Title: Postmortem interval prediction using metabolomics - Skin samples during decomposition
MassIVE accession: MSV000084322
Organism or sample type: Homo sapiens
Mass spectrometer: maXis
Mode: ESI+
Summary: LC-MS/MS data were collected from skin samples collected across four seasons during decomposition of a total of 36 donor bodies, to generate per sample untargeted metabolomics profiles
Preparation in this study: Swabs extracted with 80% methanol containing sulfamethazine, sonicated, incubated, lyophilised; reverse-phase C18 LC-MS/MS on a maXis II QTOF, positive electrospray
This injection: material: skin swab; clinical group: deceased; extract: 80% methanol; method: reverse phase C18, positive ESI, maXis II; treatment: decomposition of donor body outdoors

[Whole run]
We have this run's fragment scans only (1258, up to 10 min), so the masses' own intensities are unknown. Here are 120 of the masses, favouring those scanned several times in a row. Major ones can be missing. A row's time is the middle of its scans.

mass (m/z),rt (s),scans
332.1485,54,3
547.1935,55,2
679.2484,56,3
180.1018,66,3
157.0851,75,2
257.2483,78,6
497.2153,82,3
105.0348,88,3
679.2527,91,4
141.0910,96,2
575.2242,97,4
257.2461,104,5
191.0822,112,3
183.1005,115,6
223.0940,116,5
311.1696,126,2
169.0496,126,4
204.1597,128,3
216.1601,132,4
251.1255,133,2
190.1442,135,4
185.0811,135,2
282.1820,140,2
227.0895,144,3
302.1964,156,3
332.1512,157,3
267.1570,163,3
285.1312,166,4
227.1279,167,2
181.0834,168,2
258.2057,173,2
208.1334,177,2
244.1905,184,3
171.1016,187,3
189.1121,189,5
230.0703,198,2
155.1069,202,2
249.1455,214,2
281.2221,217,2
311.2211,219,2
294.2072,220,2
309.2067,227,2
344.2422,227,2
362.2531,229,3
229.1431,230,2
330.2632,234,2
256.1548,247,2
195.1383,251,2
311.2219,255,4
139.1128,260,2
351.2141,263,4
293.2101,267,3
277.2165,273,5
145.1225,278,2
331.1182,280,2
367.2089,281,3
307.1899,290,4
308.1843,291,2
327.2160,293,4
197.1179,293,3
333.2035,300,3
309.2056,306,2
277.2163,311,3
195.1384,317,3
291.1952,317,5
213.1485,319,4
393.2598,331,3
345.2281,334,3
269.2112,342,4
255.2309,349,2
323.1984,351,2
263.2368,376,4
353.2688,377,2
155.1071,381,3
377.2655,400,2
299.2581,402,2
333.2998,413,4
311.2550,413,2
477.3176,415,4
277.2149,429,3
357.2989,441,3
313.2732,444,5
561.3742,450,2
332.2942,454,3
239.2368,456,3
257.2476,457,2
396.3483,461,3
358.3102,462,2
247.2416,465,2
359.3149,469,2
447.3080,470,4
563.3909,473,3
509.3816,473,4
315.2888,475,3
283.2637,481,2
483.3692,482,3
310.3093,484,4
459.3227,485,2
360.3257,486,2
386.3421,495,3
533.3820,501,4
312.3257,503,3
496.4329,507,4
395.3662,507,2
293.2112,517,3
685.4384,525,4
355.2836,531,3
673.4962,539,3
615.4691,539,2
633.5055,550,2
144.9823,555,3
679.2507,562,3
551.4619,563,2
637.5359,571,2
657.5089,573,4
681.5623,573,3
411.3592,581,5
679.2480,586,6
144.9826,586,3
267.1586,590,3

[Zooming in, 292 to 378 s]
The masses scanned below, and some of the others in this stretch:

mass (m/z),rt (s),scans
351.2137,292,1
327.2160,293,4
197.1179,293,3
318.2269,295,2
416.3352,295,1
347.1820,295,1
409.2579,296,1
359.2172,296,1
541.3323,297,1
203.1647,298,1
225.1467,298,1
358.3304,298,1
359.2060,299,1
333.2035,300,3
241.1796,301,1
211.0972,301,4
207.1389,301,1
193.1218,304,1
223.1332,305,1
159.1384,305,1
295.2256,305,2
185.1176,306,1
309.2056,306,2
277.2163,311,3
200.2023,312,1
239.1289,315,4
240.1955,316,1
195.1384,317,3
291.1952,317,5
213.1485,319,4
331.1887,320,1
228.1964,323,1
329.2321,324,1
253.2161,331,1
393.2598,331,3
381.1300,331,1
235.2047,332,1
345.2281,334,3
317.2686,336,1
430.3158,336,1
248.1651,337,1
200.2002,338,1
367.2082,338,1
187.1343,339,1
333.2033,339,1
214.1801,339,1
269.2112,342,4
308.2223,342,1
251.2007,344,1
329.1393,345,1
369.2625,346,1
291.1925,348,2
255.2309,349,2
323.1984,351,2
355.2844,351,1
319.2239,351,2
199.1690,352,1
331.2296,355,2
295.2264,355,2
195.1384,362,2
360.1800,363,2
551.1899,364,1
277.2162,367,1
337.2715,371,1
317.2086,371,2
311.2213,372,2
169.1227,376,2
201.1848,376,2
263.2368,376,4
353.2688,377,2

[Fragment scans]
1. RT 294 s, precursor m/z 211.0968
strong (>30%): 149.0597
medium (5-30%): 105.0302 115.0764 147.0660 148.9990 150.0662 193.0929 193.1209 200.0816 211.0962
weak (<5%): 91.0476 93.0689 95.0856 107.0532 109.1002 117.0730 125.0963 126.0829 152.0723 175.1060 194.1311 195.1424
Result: [M+H]+ of C11H14O4, probably 2-(2-Hydroxyethoxy)ethyl benzoate, O=C(OCCOCCO)c1ccccc1. (p = 0.77). Likely class: Benzene and substituted derivatives. This scan alone may not settle the call.
Peaks:
- 211.0962 = C11H15O4+ precursor
- 149.0597 = C9H9O2+
- 147.0660 = C6H11O4+
- 125.0963 = C8H13O+
- 115.0764 = C6H11O2+
- 95.0856 = C7H11+
- 93.0689 = C7H9+
Chance of each structure for C11H14O4 [M+H]+:
- 2-(2-Hydroxyethoxy)ethyl benzoate, O=C(OCCOCCO)c1ccccc1 (77%)
- not listed (23%)

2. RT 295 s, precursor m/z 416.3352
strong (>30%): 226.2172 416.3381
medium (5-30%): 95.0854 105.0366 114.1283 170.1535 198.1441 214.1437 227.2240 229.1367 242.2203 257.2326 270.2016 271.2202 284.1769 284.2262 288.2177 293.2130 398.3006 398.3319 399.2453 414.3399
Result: Tentative composition C23H46NO5+. (p = 0.71).
Peaks:
- 416.3381 = C23H46NO5+ precursor
- 288.2177 = C15H30NO4+
- 226.2172 = C14H28NO+
- 214.1437 = C11H20NO3+
- 170.1535 = C10H20NO+
- 114.1283 = C7H16N+
- 95.0854 = C7H11+

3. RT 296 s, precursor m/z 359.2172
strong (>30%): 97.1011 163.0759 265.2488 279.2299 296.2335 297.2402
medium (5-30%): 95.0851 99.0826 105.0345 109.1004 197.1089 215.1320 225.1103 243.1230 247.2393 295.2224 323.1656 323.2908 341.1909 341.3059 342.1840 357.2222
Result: Tentative composition C20H32NaO4+. This ion alone may not settle the call.

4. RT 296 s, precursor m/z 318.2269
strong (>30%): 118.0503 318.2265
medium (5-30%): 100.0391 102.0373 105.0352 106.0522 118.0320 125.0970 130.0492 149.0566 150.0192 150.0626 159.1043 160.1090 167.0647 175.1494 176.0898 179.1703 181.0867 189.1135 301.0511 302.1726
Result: Tentative composition C16H32NO5+. This scan alone may not settle the call.

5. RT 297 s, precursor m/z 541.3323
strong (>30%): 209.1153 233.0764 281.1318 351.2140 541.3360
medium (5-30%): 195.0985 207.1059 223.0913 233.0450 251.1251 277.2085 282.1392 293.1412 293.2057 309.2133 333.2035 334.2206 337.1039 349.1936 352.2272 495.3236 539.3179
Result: Tentative formulas, best first: C28H49N2O6S+, score 0.18.

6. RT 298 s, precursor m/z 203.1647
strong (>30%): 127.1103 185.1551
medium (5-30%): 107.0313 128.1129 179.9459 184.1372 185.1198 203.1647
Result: Neutral losses: H2O to 185.1551. Tentative formulas, best first: C11H23O3+, score 0.90. The first would be C11H22O3 as [M+H]+. If C11H23O3+: assigned ions: 185.1551 C11H21O2+, 127.1103 C8H15O+.

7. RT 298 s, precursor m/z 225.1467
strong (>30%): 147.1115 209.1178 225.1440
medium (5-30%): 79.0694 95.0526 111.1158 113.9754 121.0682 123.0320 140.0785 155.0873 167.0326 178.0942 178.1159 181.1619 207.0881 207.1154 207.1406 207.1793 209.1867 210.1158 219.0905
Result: Low-mass fragments fit 111.1158 C8H15+.

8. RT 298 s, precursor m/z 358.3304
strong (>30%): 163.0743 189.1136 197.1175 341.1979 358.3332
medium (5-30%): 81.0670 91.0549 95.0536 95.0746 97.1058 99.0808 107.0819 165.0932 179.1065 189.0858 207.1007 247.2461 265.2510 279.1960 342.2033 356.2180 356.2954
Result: Low-mass fragments fit 91.0549 C7H7+. Often a marker: 91.0549 (benzyl or tropylium); isomers are possible.

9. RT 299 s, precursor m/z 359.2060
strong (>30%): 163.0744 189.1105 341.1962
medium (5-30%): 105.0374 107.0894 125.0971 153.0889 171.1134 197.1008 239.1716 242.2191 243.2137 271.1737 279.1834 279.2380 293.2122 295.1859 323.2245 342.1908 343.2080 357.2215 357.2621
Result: Neutral losses: H2O to 341.1962.

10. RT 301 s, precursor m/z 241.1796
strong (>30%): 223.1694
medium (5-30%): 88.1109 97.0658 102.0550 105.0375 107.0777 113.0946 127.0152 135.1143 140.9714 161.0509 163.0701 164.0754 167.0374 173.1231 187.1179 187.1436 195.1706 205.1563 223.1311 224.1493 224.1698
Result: Tentative composition C14H25O3+.

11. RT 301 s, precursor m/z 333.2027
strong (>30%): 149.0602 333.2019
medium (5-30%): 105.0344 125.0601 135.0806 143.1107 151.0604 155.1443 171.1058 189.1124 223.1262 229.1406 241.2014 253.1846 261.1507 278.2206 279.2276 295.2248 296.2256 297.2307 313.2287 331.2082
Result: Not annotated.

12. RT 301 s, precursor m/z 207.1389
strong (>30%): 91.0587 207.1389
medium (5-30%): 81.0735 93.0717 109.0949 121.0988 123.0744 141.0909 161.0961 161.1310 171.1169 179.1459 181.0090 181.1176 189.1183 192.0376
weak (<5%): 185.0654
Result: Tentative composition C13H19O2+. This scan alone may not settle the call.

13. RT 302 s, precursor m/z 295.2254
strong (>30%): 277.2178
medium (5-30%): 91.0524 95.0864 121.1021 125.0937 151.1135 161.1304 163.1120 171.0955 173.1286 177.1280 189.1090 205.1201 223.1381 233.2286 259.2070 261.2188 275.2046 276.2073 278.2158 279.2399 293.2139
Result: Ion formula C18H31O3+; adduct and structure open. (p = 1.00).
Peaks:
- 277.2178 = C18H29O2+
- 259.2070 = C18H27O+
- 233.2286 = C17H29+
- 177.1280 = C12H17O+
- 163.1120 = C11H15O+
- 151.1135 = C10H15O+
- 121.1021 = C9H13+
- 95.0864 = C7H11+

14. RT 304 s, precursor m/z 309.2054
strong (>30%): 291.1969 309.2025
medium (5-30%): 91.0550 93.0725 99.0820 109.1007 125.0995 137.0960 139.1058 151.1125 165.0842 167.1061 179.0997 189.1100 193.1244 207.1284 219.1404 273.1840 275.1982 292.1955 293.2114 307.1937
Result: Ion formula C18H29O4+; adduct and structure open. (p = 0.95).
Peaks:
- 309.2025 = C18H29O4+ precursor
- 291.1969 = C18H27O3+
- 273.1840 = C18H25O2+
- 219.1404 = C14H19O2+
- 193.1244 = C12H17O2+
- 167.1061 = C10H15O2+
- 151.1125 = C10H15O+
- 137.0960 = C9H13O+
- 109.1007 = C8H13+
- 99.0820 = C6H11O+
- 91.0550 = C7H7+

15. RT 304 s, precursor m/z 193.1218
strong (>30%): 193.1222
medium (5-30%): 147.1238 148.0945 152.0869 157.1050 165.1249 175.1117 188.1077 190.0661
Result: Ion formula C12H17O2+; adduct and structure open. This scan alone may not settle the call.

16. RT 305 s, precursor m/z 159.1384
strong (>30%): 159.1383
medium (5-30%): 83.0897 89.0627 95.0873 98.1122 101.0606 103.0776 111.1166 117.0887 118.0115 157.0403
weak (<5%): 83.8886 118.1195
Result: Ion C9H19O2+, likely [M+H]+ of C9H18O2; structure open.

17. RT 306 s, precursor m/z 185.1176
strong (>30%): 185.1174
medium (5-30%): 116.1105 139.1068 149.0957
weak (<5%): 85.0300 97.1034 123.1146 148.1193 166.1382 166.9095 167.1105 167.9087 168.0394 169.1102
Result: Ion C10H17O3+, likely [M+H]+ of C10H16O3; structure open.

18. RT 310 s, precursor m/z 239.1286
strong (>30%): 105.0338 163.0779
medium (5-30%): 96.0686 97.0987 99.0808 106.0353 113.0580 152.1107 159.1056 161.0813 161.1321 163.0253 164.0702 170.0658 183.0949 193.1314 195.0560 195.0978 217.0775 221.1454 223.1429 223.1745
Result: Ion formula C13H19O4+; adduct and structure open. This scan alone may not settle the call. Much of the strong signal is not assigned to this ion.

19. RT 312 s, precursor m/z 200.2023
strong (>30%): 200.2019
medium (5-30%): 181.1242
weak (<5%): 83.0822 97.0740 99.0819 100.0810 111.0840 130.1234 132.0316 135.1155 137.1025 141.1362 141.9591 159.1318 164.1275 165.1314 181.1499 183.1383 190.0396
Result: Tentative composition C12H26NO+. This scan alone may not settle the call.

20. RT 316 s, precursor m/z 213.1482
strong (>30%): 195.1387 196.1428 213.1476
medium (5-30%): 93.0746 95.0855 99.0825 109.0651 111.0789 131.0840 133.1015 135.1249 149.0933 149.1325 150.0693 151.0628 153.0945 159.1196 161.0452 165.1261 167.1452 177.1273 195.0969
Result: Ion formula C12H21O3+; adduct and structure open. (p = 0.98).
Peaks:
- 213.1476 = C12H21O3+ precursor
- 195.1387 = C12H19O2+
- 177.1273 = C12H17O+
- 165.1261 = C11H17O+
- 149.1325 = C11H17+
- 133.1015 = C10H13+
- 131.0840 = C10H11+
- 111.0789 = C7H11O+
- 109.0651 = C7H9O+
- 95.0855 = C7H11+

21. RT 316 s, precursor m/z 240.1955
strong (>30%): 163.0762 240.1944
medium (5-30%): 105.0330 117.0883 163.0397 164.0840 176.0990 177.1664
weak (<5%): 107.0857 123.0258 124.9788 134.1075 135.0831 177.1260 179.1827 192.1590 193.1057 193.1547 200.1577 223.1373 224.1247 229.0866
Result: Tentative composition C14H26NO2+. This ion alone may not settle the call. Much of the strong signal is not assigned to this ion.

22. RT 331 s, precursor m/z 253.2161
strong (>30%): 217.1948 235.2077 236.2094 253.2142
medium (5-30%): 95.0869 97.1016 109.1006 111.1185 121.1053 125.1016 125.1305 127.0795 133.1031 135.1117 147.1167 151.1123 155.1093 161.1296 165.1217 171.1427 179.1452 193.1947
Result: Ion formula C16H29O2+; adduct and structure open. (p = 0.99).
Peaks:
- 253.2142 = C16H29O2+ precursor
- 235.2077 = C16H27O+
- 217.1948 = C16H25+
- 193.1947 = C14H25+
- 179.1452 = C12H19O+
- 151.1123 = C10H15O+
- 111.1185 = C8H15+
- 109.1006 = C8H13+
- 97.1016 = C7H13+
- 95.0869 = C7H11+

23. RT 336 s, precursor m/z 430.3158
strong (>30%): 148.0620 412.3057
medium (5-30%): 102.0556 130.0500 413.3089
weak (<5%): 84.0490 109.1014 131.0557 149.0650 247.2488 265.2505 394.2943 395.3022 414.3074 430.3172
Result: Ion C23H44NO6+, likely [M+H]+ of C23H43NO6; structure open. (p = 0.99).
Peaks:
- 430.3172 = C23H44NO6+ precursor
- 412.3057 = C23H42NO5+
- 394.2943 = C23H40NO4+
- 265.2505 = C18H33O+
- 148.0620 = C5H10NO4+
- 130.0500 = C5H8NO3+
- 102.0556 = C4H8NO2+

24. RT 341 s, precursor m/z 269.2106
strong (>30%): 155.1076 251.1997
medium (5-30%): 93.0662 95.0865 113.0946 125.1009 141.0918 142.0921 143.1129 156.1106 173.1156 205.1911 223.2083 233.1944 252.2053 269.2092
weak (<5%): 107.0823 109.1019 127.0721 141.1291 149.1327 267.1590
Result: Ion formula C16H29O3+; adduct and structure open. (p = 0.91).
Peaks:
- 269.2092 = C16H29O3+ precursor
- 251.1997 = C16H27O2+
- 173.1156 = C9H17O3+
- 155.1076 = C9H15O2+
- 149.1327 = C11H17+
- 141.1291 = C9H17O+
- 141.0918 = C8H13O2+
- 113.0946 = C7H13O+
- 109.1019 = C8H13+
- 95.0865 = C7H11+

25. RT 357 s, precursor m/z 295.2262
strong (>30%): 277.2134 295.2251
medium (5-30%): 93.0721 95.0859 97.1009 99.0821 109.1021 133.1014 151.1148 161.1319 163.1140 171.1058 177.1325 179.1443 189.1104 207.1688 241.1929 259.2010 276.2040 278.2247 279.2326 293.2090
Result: Ion formula C18H31O3+; adduct and structure open. (p = 1.00). Likely class: Fatty Acyls.
Peaks:
- 295.2251 = C18H31O3+ precursor
- 277.2134 = C18H29O2+
- 241.1929 = C18H25+
- 179.1443 = C12H19O+
- 161.1319 = C12H17+
- 133.1014 = C10H13+
- 109.1021 = C8H13+
- 99.0821 = C6H11O+
- 97.1009 = C7H13+
- 95.0859 = C7H11+

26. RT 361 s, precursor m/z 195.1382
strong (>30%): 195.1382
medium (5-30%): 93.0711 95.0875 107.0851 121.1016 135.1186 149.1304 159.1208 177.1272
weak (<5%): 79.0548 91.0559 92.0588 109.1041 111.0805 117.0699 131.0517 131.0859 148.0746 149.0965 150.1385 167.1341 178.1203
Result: Ion formula C12H19O2+; adduct and structure open. (p = 1.00).
Peaks:
- 195.1382 = C12H19O2+ precursor
- 177.1272 = C12H17O+
- 149.0965 = C10H13O+
- 135.1186 = C10H15+
- 131.0859 = C10H11+
- 121.1016 = C9H13+
- 117.0699 = C9H9+
- 111.0805 = C7H11O+
- 107.0851 = C8H11+
- 93.0711 = C7H9+
- 91.0559 = C7H7+
- 79.0548 = C6H7+

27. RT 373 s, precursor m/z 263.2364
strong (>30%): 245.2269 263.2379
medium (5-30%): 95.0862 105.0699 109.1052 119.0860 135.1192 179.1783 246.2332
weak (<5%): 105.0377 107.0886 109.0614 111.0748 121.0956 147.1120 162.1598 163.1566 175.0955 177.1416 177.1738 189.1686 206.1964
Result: Ion formula C18H31O+; adduct and structure open. (p = 0.99).
Peaks:
- 263.2379 = C18H31O+ precursor
- 245.2269 = C18H29+
- 179.1783 = C13H23+
- 119.0860 = C9H11+
- 105.0699 = C8H9+
- 95.0862 = C7H11+

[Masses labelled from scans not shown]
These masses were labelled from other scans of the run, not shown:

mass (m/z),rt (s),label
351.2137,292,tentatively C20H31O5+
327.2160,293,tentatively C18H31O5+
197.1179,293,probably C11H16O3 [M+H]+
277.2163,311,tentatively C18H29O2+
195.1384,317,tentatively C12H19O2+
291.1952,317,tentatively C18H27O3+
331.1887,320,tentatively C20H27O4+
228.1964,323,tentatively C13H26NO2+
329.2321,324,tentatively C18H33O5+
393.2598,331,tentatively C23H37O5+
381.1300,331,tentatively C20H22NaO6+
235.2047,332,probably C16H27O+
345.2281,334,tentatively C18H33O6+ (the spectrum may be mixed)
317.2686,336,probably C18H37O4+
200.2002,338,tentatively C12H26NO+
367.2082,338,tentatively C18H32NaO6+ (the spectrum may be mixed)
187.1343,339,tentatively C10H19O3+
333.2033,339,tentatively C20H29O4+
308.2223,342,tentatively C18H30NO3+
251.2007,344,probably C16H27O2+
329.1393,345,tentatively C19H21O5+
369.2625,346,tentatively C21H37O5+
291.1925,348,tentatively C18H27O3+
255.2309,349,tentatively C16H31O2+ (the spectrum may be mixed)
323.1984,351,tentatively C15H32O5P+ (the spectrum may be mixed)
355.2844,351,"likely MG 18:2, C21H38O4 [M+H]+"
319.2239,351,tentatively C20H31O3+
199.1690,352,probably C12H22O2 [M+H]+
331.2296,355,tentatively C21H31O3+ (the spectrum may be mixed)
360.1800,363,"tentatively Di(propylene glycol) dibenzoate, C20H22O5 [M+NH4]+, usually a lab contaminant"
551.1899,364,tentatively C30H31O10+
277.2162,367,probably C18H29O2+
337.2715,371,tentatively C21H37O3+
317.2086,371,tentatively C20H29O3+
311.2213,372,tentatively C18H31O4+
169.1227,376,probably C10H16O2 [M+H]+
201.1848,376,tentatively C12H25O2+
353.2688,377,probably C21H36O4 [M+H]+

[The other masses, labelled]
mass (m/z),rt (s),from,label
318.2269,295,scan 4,tentatively C16H32NO5+
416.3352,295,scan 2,tentatively C23H46NO5+
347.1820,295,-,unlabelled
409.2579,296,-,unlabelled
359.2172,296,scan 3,tentatively C20H32NaO4+
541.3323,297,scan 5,unlabelled
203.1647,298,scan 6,unlabelled
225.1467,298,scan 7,unlabelled
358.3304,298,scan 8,unlabelled
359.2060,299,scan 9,unlabelled
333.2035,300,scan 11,unlabelled
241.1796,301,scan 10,tentatively C14H25O3+
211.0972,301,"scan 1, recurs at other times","likely 2-(2-Hydroxyethoxy)ethyl benzoate, C11H14O4 [M+H]+, usually a lab contaminant (perhaps background, or a peak's tail)"
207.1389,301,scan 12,tentatively C13H19O2+
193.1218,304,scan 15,probably C12H17O2+
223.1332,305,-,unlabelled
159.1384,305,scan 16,probably C9H18O2 [M+H]+
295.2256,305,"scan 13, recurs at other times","C18H31O3+ (perhaps background, or a peak's tail)"
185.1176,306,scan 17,probably C10H16O3 [M+H]+
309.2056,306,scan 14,C18H29O4+
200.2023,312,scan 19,tentatively C12H26NO+
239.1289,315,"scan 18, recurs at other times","probably C13H19O4+ (the spectrum may be mixed) (perhaps background, or a peak's tail)"
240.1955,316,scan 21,tentatively C14H26NO2+ (the spectrum may be mixed)
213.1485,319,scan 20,C12H21O3+
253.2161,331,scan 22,C16H29O2+
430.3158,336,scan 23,probably C23H43NO6 [M+H]+
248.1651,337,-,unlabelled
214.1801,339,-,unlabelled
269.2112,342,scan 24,C16H29O3+
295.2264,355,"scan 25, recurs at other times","C18H31O3+ (perhaps background, or a peak's tail)"
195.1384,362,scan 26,C12H19O2+
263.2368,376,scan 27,C18H31O+